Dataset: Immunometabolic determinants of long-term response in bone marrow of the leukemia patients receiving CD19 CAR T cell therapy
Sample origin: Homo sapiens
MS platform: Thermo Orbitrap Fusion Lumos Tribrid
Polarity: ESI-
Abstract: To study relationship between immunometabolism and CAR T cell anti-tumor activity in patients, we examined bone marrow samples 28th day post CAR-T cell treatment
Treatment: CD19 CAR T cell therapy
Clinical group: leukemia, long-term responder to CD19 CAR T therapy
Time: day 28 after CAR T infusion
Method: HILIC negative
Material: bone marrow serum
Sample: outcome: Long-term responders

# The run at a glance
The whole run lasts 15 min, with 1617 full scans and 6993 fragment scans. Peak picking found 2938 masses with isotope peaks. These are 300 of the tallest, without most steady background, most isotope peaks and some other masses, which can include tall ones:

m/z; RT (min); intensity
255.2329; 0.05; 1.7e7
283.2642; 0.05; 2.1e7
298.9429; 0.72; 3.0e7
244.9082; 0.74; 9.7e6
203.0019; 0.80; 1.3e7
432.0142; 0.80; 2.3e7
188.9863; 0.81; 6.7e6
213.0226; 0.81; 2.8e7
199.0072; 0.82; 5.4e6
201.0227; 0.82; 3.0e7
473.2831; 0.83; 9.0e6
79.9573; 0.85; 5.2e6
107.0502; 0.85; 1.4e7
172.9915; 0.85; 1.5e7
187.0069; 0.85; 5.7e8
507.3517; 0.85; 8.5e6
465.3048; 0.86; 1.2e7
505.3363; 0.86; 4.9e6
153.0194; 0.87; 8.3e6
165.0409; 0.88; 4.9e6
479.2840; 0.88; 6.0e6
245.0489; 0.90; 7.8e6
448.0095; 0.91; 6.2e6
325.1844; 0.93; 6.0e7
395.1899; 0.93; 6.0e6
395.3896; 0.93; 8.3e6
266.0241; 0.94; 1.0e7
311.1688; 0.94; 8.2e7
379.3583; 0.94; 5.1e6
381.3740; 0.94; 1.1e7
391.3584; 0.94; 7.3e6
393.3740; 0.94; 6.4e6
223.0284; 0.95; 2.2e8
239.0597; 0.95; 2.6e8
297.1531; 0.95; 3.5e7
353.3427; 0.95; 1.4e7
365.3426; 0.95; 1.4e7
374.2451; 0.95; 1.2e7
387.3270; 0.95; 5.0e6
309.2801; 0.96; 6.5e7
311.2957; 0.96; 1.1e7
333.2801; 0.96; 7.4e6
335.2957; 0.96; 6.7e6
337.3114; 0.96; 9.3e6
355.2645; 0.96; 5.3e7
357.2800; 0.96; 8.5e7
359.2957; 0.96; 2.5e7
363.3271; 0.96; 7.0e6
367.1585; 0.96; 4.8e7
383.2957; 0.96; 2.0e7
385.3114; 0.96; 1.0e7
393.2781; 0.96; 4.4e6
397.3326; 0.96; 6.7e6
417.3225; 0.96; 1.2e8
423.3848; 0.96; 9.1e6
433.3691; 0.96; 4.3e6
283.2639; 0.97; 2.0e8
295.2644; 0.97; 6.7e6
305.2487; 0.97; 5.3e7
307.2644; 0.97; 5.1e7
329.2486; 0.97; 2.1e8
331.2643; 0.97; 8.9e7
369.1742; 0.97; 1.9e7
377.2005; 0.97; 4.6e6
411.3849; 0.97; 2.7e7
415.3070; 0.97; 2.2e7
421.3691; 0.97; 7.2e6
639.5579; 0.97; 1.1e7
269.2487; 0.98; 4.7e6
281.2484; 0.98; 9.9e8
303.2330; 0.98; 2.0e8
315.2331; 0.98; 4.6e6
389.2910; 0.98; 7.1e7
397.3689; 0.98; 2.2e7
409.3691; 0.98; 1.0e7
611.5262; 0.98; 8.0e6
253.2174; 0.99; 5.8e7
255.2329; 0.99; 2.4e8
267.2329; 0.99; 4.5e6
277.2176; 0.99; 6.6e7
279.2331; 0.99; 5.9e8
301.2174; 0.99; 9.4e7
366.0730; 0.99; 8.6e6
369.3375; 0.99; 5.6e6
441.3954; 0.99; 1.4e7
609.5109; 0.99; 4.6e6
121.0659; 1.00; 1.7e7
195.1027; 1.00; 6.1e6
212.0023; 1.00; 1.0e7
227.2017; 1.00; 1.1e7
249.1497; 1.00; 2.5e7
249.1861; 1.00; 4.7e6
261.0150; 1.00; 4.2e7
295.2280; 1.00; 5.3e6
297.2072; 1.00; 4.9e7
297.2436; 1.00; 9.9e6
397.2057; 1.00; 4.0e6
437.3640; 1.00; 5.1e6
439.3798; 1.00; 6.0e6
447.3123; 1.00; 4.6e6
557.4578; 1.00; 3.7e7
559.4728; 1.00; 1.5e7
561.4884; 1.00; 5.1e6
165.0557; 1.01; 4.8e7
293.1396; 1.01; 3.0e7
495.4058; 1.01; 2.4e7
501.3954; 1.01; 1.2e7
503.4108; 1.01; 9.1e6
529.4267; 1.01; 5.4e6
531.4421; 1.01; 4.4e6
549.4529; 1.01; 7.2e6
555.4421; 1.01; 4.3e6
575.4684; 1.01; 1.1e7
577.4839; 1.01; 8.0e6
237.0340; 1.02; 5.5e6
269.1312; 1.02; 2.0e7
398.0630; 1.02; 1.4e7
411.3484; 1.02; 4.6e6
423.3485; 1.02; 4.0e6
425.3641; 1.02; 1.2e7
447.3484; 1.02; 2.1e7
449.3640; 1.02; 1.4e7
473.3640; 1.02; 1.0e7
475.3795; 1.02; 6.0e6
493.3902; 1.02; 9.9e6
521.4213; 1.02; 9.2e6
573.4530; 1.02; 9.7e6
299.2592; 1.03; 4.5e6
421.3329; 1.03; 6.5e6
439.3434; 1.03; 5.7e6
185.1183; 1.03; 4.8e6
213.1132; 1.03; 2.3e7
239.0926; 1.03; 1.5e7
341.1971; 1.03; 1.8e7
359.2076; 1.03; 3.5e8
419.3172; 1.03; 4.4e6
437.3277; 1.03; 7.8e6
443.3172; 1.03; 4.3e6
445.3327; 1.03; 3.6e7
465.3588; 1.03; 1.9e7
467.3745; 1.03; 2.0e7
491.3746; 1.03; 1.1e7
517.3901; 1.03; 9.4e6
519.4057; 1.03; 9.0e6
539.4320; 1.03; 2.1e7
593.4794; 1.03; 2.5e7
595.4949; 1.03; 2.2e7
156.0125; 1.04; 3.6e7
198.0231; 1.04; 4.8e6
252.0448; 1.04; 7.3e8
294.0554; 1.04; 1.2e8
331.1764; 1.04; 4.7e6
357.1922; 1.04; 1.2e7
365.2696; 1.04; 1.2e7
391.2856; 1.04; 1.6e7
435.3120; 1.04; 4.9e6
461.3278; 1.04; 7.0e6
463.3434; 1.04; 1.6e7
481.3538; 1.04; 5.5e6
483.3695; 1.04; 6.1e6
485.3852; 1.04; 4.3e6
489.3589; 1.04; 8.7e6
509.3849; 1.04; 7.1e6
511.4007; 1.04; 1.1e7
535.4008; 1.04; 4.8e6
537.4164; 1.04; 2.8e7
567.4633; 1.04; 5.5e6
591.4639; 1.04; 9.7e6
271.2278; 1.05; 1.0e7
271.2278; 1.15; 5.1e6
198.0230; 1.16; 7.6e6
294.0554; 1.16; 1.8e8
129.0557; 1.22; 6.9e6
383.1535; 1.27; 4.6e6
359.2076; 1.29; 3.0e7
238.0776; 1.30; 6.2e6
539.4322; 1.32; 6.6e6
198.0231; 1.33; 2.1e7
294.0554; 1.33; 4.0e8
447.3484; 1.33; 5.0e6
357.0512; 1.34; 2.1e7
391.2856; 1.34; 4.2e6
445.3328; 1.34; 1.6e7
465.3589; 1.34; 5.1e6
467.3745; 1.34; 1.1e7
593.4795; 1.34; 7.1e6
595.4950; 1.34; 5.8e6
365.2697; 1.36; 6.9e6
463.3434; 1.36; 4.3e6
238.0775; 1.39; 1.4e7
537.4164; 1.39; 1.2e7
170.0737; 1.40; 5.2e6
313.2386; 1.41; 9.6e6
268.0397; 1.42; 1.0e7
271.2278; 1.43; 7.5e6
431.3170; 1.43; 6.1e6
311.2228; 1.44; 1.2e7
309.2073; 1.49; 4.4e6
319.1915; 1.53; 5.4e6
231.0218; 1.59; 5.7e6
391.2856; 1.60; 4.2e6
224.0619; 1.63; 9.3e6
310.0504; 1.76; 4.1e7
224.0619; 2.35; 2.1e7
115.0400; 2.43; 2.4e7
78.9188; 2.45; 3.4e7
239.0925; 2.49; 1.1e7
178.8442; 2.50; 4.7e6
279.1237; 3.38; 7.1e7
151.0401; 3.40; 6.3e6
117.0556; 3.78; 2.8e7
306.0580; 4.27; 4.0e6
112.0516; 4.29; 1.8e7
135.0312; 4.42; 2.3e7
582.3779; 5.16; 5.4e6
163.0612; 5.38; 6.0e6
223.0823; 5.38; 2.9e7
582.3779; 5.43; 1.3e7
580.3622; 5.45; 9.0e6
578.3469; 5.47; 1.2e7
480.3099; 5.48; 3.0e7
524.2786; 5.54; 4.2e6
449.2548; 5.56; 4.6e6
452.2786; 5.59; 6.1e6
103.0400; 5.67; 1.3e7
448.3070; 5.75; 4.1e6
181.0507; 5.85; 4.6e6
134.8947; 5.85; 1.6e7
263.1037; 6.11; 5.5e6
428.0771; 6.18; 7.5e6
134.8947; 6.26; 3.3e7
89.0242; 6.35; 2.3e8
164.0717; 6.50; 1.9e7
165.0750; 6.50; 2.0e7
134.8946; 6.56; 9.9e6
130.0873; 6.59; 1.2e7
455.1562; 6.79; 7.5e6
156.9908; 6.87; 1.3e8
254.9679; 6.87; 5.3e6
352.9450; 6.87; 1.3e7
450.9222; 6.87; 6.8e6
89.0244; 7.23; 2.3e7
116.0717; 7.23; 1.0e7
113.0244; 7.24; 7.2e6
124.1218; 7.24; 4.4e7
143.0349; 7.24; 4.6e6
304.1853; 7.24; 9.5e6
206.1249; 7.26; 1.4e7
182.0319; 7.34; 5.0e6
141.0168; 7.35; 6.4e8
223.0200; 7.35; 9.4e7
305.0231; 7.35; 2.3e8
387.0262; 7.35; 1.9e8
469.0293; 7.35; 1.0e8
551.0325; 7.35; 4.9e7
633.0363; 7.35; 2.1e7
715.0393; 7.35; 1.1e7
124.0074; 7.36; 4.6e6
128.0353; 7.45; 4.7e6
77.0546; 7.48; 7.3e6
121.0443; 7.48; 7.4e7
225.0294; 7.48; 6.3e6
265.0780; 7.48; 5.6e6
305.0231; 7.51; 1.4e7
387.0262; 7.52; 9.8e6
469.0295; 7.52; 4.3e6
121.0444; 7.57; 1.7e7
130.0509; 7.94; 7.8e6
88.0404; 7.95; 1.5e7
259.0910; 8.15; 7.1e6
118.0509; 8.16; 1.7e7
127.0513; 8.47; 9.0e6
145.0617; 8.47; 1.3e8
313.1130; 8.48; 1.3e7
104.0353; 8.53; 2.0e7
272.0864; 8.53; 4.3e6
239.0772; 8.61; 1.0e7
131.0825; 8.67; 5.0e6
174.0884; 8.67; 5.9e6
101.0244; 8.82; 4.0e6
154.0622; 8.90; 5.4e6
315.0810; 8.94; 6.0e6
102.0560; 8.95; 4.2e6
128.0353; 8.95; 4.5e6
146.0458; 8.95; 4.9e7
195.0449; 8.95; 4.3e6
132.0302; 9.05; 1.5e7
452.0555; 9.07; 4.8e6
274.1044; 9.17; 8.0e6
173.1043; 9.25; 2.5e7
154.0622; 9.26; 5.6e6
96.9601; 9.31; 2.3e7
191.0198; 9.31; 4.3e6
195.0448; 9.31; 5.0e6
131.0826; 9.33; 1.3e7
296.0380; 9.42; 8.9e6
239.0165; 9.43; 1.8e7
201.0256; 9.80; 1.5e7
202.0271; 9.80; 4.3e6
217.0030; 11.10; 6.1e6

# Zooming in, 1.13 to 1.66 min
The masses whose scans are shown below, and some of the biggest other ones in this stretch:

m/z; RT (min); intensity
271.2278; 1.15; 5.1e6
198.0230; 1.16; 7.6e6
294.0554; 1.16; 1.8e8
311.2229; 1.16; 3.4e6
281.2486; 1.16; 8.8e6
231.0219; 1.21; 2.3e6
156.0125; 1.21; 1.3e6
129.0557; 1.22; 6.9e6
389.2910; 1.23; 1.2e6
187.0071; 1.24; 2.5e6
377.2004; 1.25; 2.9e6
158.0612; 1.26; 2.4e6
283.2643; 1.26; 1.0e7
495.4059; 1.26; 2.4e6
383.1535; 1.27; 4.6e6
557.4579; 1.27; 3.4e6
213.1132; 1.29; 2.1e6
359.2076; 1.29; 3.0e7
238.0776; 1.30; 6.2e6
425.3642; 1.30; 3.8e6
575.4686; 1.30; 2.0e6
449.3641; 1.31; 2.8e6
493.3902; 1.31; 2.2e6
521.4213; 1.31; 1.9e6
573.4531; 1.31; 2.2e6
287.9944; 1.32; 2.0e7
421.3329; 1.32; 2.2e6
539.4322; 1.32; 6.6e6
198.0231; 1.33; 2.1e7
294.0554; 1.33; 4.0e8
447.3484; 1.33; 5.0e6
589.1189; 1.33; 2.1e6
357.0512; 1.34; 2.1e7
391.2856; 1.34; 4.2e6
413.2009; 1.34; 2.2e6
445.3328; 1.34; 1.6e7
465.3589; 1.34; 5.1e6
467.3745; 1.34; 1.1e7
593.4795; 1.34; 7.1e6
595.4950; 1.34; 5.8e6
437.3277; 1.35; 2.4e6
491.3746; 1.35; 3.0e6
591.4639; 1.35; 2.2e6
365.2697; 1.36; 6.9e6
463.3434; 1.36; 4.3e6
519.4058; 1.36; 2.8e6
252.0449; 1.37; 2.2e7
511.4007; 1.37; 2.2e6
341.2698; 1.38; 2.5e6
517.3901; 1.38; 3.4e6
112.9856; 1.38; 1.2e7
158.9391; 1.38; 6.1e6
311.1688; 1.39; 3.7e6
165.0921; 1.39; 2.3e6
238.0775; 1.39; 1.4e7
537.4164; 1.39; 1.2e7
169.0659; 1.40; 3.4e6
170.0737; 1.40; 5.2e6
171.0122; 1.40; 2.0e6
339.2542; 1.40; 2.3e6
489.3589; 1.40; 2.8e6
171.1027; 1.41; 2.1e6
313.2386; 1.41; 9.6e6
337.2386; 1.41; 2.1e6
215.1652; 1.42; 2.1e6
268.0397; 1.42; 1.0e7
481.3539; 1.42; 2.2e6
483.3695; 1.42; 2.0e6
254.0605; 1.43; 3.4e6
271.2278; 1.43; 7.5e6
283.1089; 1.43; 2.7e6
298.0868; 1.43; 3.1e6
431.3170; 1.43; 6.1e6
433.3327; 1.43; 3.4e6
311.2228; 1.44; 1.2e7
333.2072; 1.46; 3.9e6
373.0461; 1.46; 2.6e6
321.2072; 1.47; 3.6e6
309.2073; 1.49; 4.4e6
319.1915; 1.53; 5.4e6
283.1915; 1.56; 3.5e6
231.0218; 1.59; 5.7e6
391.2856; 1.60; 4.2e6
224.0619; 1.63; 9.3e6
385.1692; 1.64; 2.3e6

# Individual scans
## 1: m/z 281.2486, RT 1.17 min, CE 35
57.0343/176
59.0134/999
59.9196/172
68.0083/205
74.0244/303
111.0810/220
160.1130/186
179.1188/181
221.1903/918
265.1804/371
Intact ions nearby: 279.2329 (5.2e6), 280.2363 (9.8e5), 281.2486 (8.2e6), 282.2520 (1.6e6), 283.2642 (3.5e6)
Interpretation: Ion formula C18H33O2-; adduct and structure open. Confidence 0.95.
Peak assignments:
- 221.1903 = C15H25O- (C3H8O lost)
- 111.0810 = C7H11O-
- 59.0134 = C2H3O2-
- 57.0343 = C3H5O-

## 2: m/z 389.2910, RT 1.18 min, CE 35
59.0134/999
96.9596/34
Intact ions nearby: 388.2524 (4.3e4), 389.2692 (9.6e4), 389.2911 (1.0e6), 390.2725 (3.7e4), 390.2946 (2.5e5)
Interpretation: Ion formula C21H41O6-; adduct and structure open. Confidence 0.98.
Peak assignments:
- 59.0134 = C2H3O2-

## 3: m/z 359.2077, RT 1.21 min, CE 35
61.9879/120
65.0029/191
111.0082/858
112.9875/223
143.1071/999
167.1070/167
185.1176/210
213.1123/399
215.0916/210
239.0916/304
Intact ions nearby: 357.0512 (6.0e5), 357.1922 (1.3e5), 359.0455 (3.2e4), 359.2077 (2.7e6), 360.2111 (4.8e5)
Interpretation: Ion formula C18H31O7-; adduct and structure open. Confidence 1.00. Likely class: Carboxylic acids and derivatives.
Peak assignments:
- 215.0916 = C10H15O5-
- 213.1123 = C11H17O4-
- 185.1176 = C10H17O3-
- 167.1070 = C10H15O2-
- 143.1071 = C8H15O2-
- 112.9875 = C4HO4-
- 111.0082 = C5H3O3-
- 65.0029 = C4HO-

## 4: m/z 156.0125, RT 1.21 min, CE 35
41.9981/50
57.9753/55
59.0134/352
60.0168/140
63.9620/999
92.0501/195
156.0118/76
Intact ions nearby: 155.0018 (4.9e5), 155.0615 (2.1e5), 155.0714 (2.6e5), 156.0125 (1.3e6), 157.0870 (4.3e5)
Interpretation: Ion formula C6H6NO2S-; adduct and structure open. May be an in-source fragment. Confidence 1.00.
Peak assignments:
- 156.0118 = C6H6NO2S- (precursor)
- 92.0501 = C6H6N- (O2S lost)
- 59.0134 = C2H3O2- (C4H3NS lost)
- 57.9753 = CNS- (C5H6O2 lost)
- 41.9981 = CNO-

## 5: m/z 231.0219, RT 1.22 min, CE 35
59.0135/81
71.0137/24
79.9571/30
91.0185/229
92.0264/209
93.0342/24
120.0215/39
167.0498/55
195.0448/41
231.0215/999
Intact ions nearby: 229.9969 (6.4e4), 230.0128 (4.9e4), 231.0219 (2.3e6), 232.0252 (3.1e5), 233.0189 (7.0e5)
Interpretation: Ion C13H8ClO2-, likely [M-H]- of C13H9ClO2; structure open. Confidence 0.99.
Chance of each structure for C13H9ClO2 [M-H]-:
- 4-Chloro-4'-hydroxybenzophenone, O=C(c1ccc(O)cc1)c1ccc(Cl)cc1 21%
- (2-chlorophenyl)-(4-hydroxyphenyl)methanone, O=C(c1ccc(O)cc1)c1ccccc1Cl 4%
- (3-chlorophenyl)-(4-hydroxyphenyl)methanone, O=C(c1ccc(O)cc1)c1cccc(Cl)c1 4%
- not listed 71%
Peak assignments:
- 231.0215 = C13H8ClO2- (precursor)
- 195.0448 = C13H7O2- (HCl lost)
- 167.0498 = C12H7O- (CHClO lost)
- 120.0215 = C7H4O2-•
- 93.0342 = C6H5O-
- 92.0264 = C6H4O-•
- 71.0137 = C3H3O2-
- 59.0135 = C2H3O2-

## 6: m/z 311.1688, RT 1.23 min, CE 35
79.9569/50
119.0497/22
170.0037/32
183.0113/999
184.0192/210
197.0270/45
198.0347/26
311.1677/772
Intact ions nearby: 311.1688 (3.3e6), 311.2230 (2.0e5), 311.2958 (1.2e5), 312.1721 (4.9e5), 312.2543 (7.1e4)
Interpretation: Ion C17H27O3S-, likely [M-H]- of C17H28O3S; structure open. Confidence 0.99.
Chance of each structure for C17H28O3S [M-H]-:
- 4-undecan-3-ylbenzenesulfonic acid, CCCCCCCCC(CC)c1ccc(S(=O)(=O)O)cc1 13%
- 4-undecan-6-ylbenzenesulfonic acid, CCCCCC(CCCCC)c1ccc(S(=O)(=O)O)cc1 11%
- C11-LAS, CCCCCCC(CCCC)c1ccc(S(=O)(=O)O)cc1 7%
- 4-undecan-2-ylbenzenesulfonic acid, CCCCCCCCCC(C)c1ccc(S(=O)(=O)O)cc1 7%
- not listed 62%
Peak assignments:
- 311.1677 = C17H27O3S- (precursor)
- 197.0270 = C9H9O3S-
- 184.0192 = C8H8O3S-•
- 183.0113 = C8H7O3S-

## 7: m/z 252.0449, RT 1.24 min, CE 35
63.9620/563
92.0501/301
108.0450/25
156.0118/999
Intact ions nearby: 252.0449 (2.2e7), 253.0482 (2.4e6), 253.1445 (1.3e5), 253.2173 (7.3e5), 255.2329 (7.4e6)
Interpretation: Ion C10H10N3O3S-, likely [M-H]- of C10H11N3O3S; structure open. Confidence 1.00.
Peak assignments:
- 156.0118 = C6H6NO2S- (C4H4N2O lost)
- 92.0501 = C6H6N-

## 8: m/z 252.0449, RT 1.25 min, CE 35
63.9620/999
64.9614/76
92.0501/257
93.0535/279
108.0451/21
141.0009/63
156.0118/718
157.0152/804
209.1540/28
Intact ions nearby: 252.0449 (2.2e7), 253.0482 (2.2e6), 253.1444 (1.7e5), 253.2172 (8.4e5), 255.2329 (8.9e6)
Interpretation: Ion C10H10N3O3S-, likely [M-H]- of C10H11N3O3S; structure open. Confidence 1.00.
Peak assignments:
- 156.0118 = C6H6NO2S- (C4H4N2O lost)
- 141.0009 = C6H5O2S-
- 92.0501 = C6H6N-

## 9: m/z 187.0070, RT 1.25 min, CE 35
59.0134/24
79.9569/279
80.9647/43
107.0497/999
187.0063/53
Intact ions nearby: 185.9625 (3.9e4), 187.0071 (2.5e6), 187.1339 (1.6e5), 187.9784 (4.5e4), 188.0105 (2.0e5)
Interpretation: Ion C7H7O4S-, likely [M-H]- of C7H8O4S; structure open. Confidence 1.00.
Chance of each structure for C7H8O4S [M-H]-:
- p-Cresol sulfate, Cc1ccc(OS(=O)(=O)O)cc1 47%
- o-cresol sulfate, Cc1ccccc1OS(=O)(=O)O 5%
- not listed 48%
Peak assignments:
- 187.0063 = C7H7O4S- (precursor)
- 107.0497 = C7H7O- (SO3 lost)
- 80.9647 = HO3S-

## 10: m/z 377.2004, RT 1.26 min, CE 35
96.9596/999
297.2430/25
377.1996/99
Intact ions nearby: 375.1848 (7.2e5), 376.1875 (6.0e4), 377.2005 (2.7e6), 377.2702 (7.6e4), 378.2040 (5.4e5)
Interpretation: Ion C18H33O6S-, likely [M-H]- of C18H34O6S; structure open. Confidence 0.99. Likely class: Fatty Acyls.
Chance of each structure for C18H34O6S [M-H]-:
- 12-sulfooxyoctadec-9-enoic acid, CCCCCCC(CC=CCCCCCCCC(=O)O)OS(=O)(=O)O 11%
- CCCCCC=CCC(CCCCCCCCC(=O)O)OS(=O)(=O)O (in silico) 10%
- sulfo (Z,12R)-12-hydroxyoctadec-9-enoate, CCCCCCC(O)CC=CCCCCCCCC(=O)OS(=O)(=O)O 3%
- not listed 76%
Peak assignments:
- 377.1996 = C18H33O6S- (precursor)
- 96.9596 = HO4S-

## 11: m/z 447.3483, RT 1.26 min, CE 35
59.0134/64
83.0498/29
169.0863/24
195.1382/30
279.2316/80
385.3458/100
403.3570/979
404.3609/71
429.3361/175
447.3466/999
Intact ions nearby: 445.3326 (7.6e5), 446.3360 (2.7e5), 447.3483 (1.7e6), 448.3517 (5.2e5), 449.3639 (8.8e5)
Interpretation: Ion C28H47O4-, likely [M-H]- of C28H48O4; structure open. Confidence 0.98.
Peak assignments:
- 447.3466 = C28H47O4- (precursor)
- 429.3361 = C28H45O3- (H2O lost)
- 403.3570 = C27H47O2- (CO2 lost)
- 385.3458 = C27H45O- (CH2O3 lost)
- 279.2316 = C18H31O2-
- 59.0134 = C2H3O2-

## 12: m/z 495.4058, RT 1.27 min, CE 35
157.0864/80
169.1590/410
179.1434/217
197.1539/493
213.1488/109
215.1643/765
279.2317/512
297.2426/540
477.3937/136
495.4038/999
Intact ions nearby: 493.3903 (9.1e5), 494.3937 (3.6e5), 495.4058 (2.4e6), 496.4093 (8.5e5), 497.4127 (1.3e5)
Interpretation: Ion formula C30H55O5-; adduct and structure open. Confidence 1.00.
Peak assignments:
- 495.4038 = C30H55O5- (precursor)
- 477.3937 = C30H53O4- (H2O lost)
- 297.2426 = C18H33O3-
- 279.2317 = C18H31O2-
- 215.1643 = C12H23O3-
- 213.1488 = C12H21O3-
- 197.1539 = C12H21O2-
- 179.1434 = C12H19O-
- 169.1590 = C11H21O-
- 157.0864 = C8H13O3-

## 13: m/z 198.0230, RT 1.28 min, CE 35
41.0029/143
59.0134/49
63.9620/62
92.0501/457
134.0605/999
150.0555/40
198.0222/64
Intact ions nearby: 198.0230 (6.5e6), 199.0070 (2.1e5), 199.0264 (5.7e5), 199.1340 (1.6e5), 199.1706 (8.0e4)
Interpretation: Ion formula C8H8NO3S-; adduct and structure open. Confidence 1.00.
Peak assignments:
- 198.0222 = C8H8NO3S- (precursor)
- 134.0605 = C8H8NO- (O2S lost)
- 92.0501 = C6H6N-
- 59.0134 = C2H3O2-
- 41.0029 = C2HO-

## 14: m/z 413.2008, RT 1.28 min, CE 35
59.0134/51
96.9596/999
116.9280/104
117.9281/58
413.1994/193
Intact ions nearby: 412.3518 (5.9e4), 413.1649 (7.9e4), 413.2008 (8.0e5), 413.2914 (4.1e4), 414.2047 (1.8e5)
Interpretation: Ion C21H33O6S-, likely [M-H]- of C21H34O6S; structure open. Confidence 0.85.
Chance of each structure for C21H34O6S [M-H]-:
- CC(O)C1(O)CCC2C3CC=C4CC(OS(=O)(=O)O)CCC4(C)C3CCC21C 11%
- N-Palmitoyl Arginine, CC12CCC3C(CCC4CCCCC43C)C1CCC2=CC(O)(O)OS(=O)(=O)O 6%
- not listed 83%
Peak assignments:
- 413.1994 = C21H33O6S- (precursor)
- 96.9596 = HO4S-
- 59.0134 = C2H3O2-

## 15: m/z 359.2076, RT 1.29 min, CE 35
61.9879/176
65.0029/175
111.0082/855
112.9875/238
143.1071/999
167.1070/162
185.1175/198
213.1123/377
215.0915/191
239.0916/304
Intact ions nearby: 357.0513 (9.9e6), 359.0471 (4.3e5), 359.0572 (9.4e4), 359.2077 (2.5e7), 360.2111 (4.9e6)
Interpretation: Ion formula C18H31O7-; adduct and structure open. Confidence 1.00. Likely class: Carboxylic acids and derivatives.
Peak assignments:
- 215.0915 = C10H15O5-
- 213.1123 = C11H17O4-
- 185.1175 = C10H17O3-
- 167.1070 = C10H15O2-
- 143.1071 = C8H15O2-
- 112.9875 = C4HO4-
- 111.0082 = C5H3O3-
- 65.0029 = C4HO-

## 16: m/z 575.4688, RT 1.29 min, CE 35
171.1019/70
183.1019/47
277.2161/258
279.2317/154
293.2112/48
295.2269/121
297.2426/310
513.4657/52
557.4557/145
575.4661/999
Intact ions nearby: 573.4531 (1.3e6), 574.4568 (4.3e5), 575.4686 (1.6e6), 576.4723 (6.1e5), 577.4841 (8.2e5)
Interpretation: Ion formula C36H63O5-; adduct and structure open. Confidence 0.99.
Peak assignments:
- 575.4661 = C36H63O5- (precursor)
- 557.4557 = C36H61O4- (H2O lost)
- 513.4657 = C35H61O2- (CH2O3 lost)
- 297.2426 = C18H33O3-
- 295.2269 = C18H31O3-
- 293.2112 = C18H29O3-
- 279.2317 = C18H31O2-
- 277.2161 = C18H29O2-
- 183.1019 = C10H15O3-
- 171.1019 = C9H15O3-

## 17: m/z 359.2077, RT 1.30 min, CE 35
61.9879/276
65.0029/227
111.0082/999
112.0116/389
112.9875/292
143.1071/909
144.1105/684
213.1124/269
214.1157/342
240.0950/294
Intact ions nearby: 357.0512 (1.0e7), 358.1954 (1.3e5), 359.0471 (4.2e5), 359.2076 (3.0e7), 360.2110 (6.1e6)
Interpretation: Ion formula C18H31O7-; adduct and structure open. Confidence 1.00.
Peak assignments:
- 213.1124 = C11H17O4-
- 143.1071 = C8H15O2-
- 112.9875 = C4HO4-
- 111.0082 = C5H3O3-
- 65.0029 = C4HO-

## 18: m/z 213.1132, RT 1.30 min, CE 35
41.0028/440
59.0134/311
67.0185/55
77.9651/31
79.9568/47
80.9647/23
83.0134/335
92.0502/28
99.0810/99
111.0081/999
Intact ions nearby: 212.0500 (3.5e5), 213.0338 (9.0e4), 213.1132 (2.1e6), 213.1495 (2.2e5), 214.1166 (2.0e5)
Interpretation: Elutes with scan 17, whose fragments include this mass, so it may be a piece formed before the scan. Going by this scan only: Ion formula C11H17O4-; adduct and structure open. May be an in-source fragment. Confidence 1.00.
Peak assignments:
- 111.0081 = C5H3O3-
- 99.0810 = C6H11O-
- 83.0134 = C4H3O2-
- 67.0185 = C4H3O-
- 59.0134 = C2H3O2-
- 41.0028 = C2HO-

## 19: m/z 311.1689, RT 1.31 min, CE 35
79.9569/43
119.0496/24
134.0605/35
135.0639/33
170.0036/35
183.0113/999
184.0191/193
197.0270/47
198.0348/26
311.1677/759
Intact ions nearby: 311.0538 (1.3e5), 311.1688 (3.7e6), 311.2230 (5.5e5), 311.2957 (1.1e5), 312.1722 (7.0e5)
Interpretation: Ion C17H27O3S-, likely [M-H]- of C17H28O3S; structure open. Confidence 0.99. Likely class: Benzene and substituted derivatives.
Chance of each structure for C17H28O3S [M-H]-:
- 4-undecan-3-ylbenzenesulfonic acid, CCCCCCCCC(CC)c1ccc(S(=O)(=O)O)cc1 13%
- 4-undecan-6-ylbenzenesulfonic acid, CCCCCC(CCCCC)c1ccc(S(=O)(=O)O)cc1 11%
- C11-LAS, CCCCCCC(CCCC)c1ccc(S(=O)(=O)O)cc1 7%
- 4-undecan-2-ylbenzenesulfonic acid, CCCCCCCCCC(C)c1ccc(S(=O)(=O)O)cc1 7%
- not listed 62%
Peak assignments:
- 311.1677 = C17H27O3S- (precursor)
- 197.0270 = C9H9O3S-
- 184.0191 = C8H8O3S-•
- 183.0113 = C8H7O3S-

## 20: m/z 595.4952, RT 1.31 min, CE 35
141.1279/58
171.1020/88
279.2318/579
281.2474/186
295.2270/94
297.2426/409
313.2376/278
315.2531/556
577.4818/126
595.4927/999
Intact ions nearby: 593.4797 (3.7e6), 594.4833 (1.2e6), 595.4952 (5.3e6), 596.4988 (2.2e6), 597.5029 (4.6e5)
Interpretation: Ion formula C36H67O6-; adduct and structure open. Confidence 0.98. Likely class: Fatty Acyls.
Peak assignments:
- 595.4927 = C36H67O6- (precursor)
- 577.4818 = C36H65O5- (H2O lost)
- 315.2531 = C18H35O4-
- 313.2376 = C18H33O4-
- 297.2426 = C18H33O3-
- 295.2270 = C18H31O3-
- 281.2474 = C18H33O2-
- 279.2318 = C18H31O2-
- 171.1020 = C9H15O3-
- 141.1279 = C9H17O-

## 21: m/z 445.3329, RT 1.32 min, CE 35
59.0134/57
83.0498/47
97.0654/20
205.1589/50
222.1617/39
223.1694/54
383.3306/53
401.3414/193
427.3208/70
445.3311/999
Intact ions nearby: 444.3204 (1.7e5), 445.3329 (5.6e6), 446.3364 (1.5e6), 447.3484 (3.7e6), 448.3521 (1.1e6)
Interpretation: Ion formula C28H45O4-; adduct and structure open. Confidence 0.99.
Peak assignments:
- 445.3311 = C28H45O4- (precursor)
- 427.3208 = C28H43O3- (H2O lost)
- 401.3414 = C27H45O2- (CO2 lost)
- 383.3306 = C27H43O- (CH2O3 lost)
- 223.1694 = C14H23O2-
- 222.1617 = C14H22O2-•
- 205.1589 = C14H21O-
- 97.0654 = C6H9O-
- 83.0498 = C5H7O-
- 59.0134 = C2H3O2-

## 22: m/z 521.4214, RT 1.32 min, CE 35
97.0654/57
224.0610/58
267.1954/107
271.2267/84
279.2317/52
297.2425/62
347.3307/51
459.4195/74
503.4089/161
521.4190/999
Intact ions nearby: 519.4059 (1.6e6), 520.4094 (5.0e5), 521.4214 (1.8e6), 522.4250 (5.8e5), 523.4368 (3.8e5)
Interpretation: Tentative composition C32H57O5-. Confidence 0.86.
Peak assignments:
- 521.4190 = C32H57O5- (precursor)
- 503.4089 = C32H55O4- (H2O lost)
- 459.4195 = C31H55O2- (CH2O3 lost)
- 347.3307 = C24H43O-
- 297.2425 = C18H33O3-
- 279.2317 = C18H31O2-
- 271.2267 = C16H31O3-
- 267.1954 = C16H27O3-
- 97.0654 = C6H9O-

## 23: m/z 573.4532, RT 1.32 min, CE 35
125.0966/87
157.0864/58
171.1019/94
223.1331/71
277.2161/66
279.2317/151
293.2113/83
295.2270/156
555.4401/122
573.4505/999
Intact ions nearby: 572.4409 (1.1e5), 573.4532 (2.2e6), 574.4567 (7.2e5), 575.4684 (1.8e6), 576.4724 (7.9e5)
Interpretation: Tentatively the lipid FA 36:5;O3 (C36H62O5, [M-H]-). Confidence 0.54.
Peak assignments:
- 573.4505 = C36H61O5- (precursor)
- 555.4401 = C36H59O4- (H2O lost)
- 295.2270 = C18H31O3-
- 293.2113 = C18H29O3-
- 279.2317 = C18H31O2-
- 277.2161 = C18H29O2-
- 223.1331 = C13H19O3-
- 171.1019 = C9H15O3-
- 157.0864 = C8H13O3-
- 125.0966 = C8H13O-

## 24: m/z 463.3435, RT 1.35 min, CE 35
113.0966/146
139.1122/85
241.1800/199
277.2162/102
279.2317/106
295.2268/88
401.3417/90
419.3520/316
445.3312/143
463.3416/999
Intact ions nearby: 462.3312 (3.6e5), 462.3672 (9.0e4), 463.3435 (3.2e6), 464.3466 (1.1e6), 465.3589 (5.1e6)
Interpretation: Ion C28H47O5-, likely [M-H]- of C28H48O5; structure open. Confidence 0.88.
Peak assignments:
- 463.3416 = C28H47O5- (precursor)
- 445.3312 = C28H45O4- (H2O lost)
- 419.3520 = C27H47O3- (CO2 lost)
- 401.3417 = C27H45O2- (CH2O3 lost)
- 295.2268 = C18H31O3-
- 279.2317 = C18H31O2-
- 277.2162 = C18H29O2-
- 241.1800 = C14H25O3-
- 139.1122 = C9H15O-
- 113.0966 = C7H13O-

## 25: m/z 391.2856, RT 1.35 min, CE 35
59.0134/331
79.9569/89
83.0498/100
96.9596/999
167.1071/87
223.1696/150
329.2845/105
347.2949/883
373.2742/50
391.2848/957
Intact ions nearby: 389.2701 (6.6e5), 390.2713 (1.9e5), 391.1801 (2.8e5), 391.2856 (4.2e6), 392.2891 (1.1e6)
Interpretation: Ion C24H39O4-, likely [M-H]- of C24H40O4; structure open. Confidence 0.98.
Peak assignments:
- 391.2848 = C24H39O4- (precursor)
- 347.2949 = C23H39O2- (CO2 lost)
- 223.1696 = C14H23O2-
- 167.1071 = C10H15O2-
- 83.0498 = C5H7O-
- 59.0134 = C2H3O2-

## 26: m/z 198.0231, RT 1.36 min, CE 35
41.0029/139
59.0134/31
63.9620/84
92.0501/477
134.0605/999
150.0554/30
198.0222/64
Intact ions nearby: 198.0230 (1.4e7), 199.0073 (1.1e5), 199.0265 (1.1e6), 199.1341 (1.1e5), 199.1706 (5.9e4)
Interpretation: Ion formula C8H8NO3S-; adduct and structure open. Confidence 1.00.
Peak assignments:
- 198.0222 = C8H8NO3S- (precursor)
- 134.0605 = C8H8NO- (O2S lost)
- 92.0501 = C6H6N-
- 41.0029 = C2HO-

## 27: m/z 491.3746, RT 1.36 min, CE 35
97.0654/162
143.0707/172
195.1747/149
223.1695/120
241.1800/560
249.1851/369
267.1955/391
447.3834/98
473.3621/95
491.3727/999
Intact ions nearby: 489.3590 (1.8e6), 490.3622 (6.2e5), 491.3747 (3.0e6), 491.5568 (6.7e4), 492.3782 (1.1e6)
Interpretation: Ion formula C30H51O5-; adduct and structure open. Confidence 0.98.
Peak assignments:
- 491.3727 = C30H51O5- (precursor)
- 473.3621 = C30H49O4- (H2O lost)
- 447.3834 = C29H51O3- (CO2 lost)
- 267.1955 = C16H27O3-
- 249.1851 = C16H25O2-
- 241.1800 = C14H25O3-
- 223.1695 = C14H23O2-
- 195.1747 = C13H23O-
- 143.0707 = C7H11O3-
- 97.0654 = C6H9O-

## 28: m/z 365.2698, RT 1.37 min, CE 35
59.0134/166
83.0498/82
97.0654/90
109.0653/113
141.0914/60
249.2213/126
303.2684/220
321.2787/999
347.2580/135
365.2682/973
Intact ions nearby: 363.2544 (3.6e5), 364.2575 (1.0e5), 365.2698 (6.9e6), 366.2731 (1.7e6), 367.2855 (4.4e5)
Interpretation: Ion C22H37O4-, likely [M-H]- of C22H38O4; structure open. Confidence 0.99. Likely class: Fatty Acyls.
Peak assignments:
- 365.2682 = C22H37O4- (precursor)
- 347.2580 = C22H35O3- (H2O lost)
- 321.2787 = C21H37O2- (CO2 lost)
- 303.2684 = C21H35O- (CH2O3 lost)
- 249.2213 = C17H29O-
- 141.0914 = C8H13O2-
- 109.0653 = C7H9O-
- 97.0654 = C6H9O-
- 83.0498 = C5H7O-
- 59.0134 = C2H3O2-

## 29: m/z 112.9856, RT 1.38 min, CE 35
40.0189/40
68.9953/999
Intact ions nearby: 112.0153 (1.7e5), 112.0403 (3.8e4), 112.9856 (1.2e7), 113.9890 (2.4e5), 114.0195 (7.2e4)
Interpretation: Tentatively Trifluoroacetic acid, O=C(O)C(F)(F)F or a related isomer (C2HF3O2, [M-H]-). Confidence 0.52. Likely class: Carboxylic acids and derivatives.
Chance of each structure for C2HF3O2 [M-H]-:
- Trifluoroacetic acid, O=C(O)C(F)(F)F 49%
- not listed 51%
Peak assignments:
- 68.9953 = CF3- (CO2 lost)

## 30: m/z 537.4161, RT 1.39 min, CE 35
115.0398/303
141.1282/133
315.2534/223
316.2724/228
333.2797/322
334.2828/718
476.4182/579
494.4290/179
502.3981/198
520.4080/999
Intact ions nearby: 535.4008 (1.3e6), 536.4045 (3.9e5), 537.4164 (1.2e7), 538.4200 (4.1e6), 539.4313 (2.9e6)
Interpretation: Ion formula C32H57O6-; adduct and structure open. A better scan would help confirm this. Some main peaks are unassigned, so the spectrum may be mixed.

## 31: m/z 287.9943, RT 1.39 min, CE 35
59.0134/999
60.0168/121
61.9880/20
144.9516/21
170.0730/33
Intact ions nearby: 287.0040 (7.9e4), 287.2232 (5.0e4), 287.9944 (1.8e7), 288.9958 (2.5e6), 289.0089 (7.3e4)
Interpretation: Low-mass fragments fit 59.0134 C2H3O2-. Tentative formulas, best first: C8H8N3O5P2-, score 0.21. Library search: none.

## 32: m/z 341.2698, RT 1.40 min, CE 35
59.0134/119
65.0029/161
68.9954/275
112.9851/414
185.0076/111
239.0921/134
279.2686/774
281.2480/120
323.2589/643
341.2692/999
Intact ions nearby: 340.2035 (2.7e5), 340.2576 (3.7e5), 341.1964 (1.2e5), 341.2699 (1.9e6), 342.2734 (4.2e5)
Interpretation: Ion formula C20H37O4-; adduct and structure open.

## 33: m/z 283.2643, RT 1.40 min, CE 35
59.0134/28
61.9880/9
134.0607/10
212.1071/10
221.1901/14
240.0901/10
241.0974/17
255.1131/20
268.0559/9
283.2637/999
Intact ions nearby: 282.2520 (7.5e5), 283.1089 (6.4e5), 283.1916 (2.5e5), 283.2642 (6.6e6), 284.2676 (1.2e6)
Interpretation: Ion formula C18H35O2-; adduct and structure open.

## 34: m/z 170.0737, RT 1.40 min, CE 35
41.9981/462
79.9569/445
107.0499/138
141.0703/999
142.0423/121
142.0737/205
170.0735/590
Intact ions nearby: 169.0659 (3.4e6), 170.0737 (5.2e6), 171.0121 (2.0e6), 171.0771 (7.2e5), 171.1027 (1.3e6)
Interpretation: Losses from the precursor: C2H4 to 142.0423. Low-mass fragments fit 141.0703 C11H9-. No confident formula. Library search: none.

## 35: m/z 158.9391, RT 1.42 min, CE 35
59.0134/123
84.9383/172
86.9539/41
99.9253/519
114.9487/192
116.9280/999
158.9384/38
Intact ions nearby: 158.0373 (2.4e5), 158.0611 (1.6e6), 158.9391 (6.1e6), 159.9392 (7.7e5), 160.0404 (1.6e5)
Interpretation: Likely inorganic or metal-containing ion. Confidence 0.80.

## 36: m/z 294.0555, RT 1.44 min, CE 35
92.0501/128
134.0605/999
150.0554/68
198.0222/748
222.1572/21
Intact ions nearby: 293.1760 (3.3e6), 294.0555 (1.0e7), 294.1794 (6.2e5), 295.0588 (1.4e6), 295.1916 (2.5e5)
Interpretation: Tentatively Acetyl-sulfamethoxazole, CC(=O)Nc1ccc(S(=O)(=O)Nc2cc(C)on2)cc1 (C12H13N3O4S, [M-H]-). Confidence 0.53.
Chance of each structure for C12H13N3O4S [M-H]-:
- Acetyl-sulfamethoxazole, CC(=O)Nc1ccc(S(=O)(=O)Nc2cc(C)on2)cc1 53%
- not listed 47%
Peak assignments:
- 198.0222 = C8H8NO3S- (C4H4N2O lost)
- 150.0554 = C8H8NO2-
- 134.0605 = C8H8NO-
- 92.0501 = C6H6N-

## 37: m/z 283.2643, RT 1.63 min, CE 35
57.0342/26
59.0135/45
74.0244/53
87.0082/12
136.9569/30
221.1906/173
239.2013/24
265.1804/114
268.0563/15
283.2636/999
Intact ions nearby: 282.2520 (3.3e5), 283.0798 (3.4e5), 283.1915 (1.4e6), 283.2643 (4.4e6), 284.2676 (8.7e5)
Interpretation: Ion C18H35O2-, likely [M-H]- of C18H36O2; structure open. Confidence 0.75.
Peak assignments:
- 283.2636 = C18H35O2- (precursor)
- 239.2013 = C15H27O2- (C3H8 lost)
- 221.1906 = C15H25O-
- 59.0135 = C2H3O2-
- 57.0342 = C3H5O-

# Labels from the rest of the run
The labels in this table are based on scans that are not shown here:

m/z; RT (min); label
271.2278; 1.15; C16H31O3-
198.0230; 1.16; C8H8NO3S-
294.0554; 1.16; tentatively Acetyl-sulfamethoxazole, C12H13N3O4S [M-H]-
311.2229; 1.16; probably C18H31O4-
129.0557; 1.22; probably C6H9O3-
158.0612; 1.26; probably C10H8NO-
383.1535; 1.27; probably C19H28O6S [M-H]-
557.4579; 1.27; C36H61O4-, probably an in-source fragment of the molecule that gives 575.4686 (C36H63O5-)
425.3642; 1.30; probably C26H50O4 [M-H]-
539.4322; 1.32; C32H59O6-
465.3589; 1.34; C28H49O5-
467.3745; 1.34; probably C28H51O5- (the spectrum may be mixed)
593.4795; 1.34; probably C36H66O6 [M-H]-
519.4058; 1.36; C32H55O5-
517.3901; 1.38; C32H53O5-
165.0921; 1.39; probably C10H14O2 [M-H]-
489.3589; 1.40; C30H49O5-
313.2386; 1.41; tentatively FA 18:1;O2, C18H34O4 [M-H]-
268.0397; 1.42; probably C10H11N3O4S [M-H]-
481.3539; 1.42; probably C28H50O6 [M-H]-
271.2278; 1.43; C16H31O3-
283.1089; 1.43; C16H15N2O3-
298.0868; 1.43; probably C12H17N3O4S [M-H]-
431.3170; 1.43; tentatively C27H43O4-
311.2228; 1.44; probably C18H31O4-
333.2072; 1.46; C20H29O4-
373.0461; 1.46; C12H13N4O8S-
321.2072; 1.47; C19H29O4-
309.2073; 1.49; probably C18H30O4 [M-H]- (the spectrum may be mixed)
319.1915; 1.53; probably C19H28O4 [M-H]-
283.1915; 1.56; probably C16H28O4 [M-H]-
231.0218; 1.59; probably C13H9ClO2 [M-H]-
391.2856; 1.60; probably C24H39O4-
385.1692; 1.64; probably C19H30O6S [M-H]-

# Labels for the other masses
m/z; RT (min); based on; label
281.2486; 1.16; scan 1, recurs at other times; C18H33O2- (perhaps background, or a peak's tail)
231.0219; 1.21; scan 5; probably C13H9ClO2 [M-H]-
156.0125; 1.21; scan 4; C6H6NO2S-
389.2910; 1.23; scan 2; C21H41O6-
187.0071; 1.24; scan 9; probably C7H8O4S [M-H]-
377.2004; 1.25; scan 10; probably C18H34O6S [M-H]-
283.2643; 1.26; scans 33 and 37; probably C18H36O2 [M-H]-
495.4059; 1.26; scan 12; C30H55O5-
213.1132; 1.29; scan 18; C11H17O4-
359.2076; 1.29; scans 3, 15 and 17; C18H31O7-
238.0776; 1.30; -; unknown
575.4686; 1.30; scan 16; C36H63O5-
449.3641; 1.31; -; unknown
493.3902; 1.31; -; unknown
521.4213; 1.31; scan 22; tentatively C32H57O5-
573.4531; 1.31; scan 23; tentatively FA 36:5;O3, C36H62O5 [M-H]-
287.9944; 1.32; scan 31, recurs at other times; unknown (perhaps background, or a peak's tail)
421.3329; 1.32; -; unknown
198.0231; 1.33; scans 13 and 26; C8H8NO3S-
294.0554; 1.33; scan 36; tentatively Acetyl-sulfamethoxazole, C12H13N3O4S [M-H]-
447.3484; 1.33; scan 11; probably C28H48O4 [M-H]-
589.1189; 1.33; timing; probably [2M-H]- of the molecule that gives 294.0554 (tentatively Acetyl-sulfamethoxazole)
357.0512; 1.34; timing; probably [M+NO3]- of the molecule that gives 294.0554 (tentatively Acetyl-sulfamethoxazole)
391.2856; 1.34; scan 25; probably C24H40O4 [M-H]-
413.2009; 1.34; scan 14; probably C21H34O6S [M-H]-
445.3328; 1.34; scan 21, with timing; probably [M-H-H2O]- of the molecule that gives 463.3434 (C28H48O5)
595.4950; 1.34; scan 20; C36H67O6-
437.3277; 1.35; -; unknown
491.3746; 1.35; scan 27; C30H51O5-
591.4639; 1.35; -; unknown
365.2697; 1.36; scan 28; probably C22H38O4 [M-H]-
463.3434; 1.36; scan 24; probably C28H48O5 [M-H]-
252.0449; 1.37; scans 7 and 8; probably C10H11N3O3S [M-H]-
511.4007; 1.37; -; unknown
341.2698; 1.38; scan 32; probably C20H37O4-
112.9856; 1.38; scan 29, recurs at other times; tentatively Trifluoroacetic acid or an isomer, C2HF3O2 [M-H]-, usually a lab contaminant (perhaps background, or a peak's tail)
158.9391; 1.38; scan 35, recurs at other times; probably an inorganic or metal-containing ion (perhaps background, or a peak's tail)
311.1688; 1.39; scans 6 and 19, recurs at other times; probably C17H28O3S [M-H]- (perhaps background, or a peak's tail)
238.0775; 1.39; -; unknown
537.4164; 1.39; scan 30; probably C32H57O6- (the spectrum may be mixed)
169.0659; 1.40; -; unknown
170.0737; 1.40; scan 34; unknown
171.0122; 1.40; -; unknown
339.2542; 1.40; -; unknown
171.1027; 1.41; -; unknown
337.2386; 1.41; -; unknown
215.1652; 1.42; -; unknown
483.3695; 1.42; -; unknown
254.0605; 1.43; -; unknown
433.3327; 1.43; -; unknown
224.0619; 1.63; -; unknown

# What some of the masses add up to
- At 1.33 min, 3 masses probably come from one molecule, tentatively Acetyl-sulfamethoxazole (C12H13N3O4S): 294.0554 [M-H]-, 357.0512 [M+NO3]- and 589.1189 [2M-H]-.
- At 1.36 min, 2 masses probably come from one molecule, C28H48O5: 463.3434 [M-H]- and 445.3328 [M-H-H2O]-.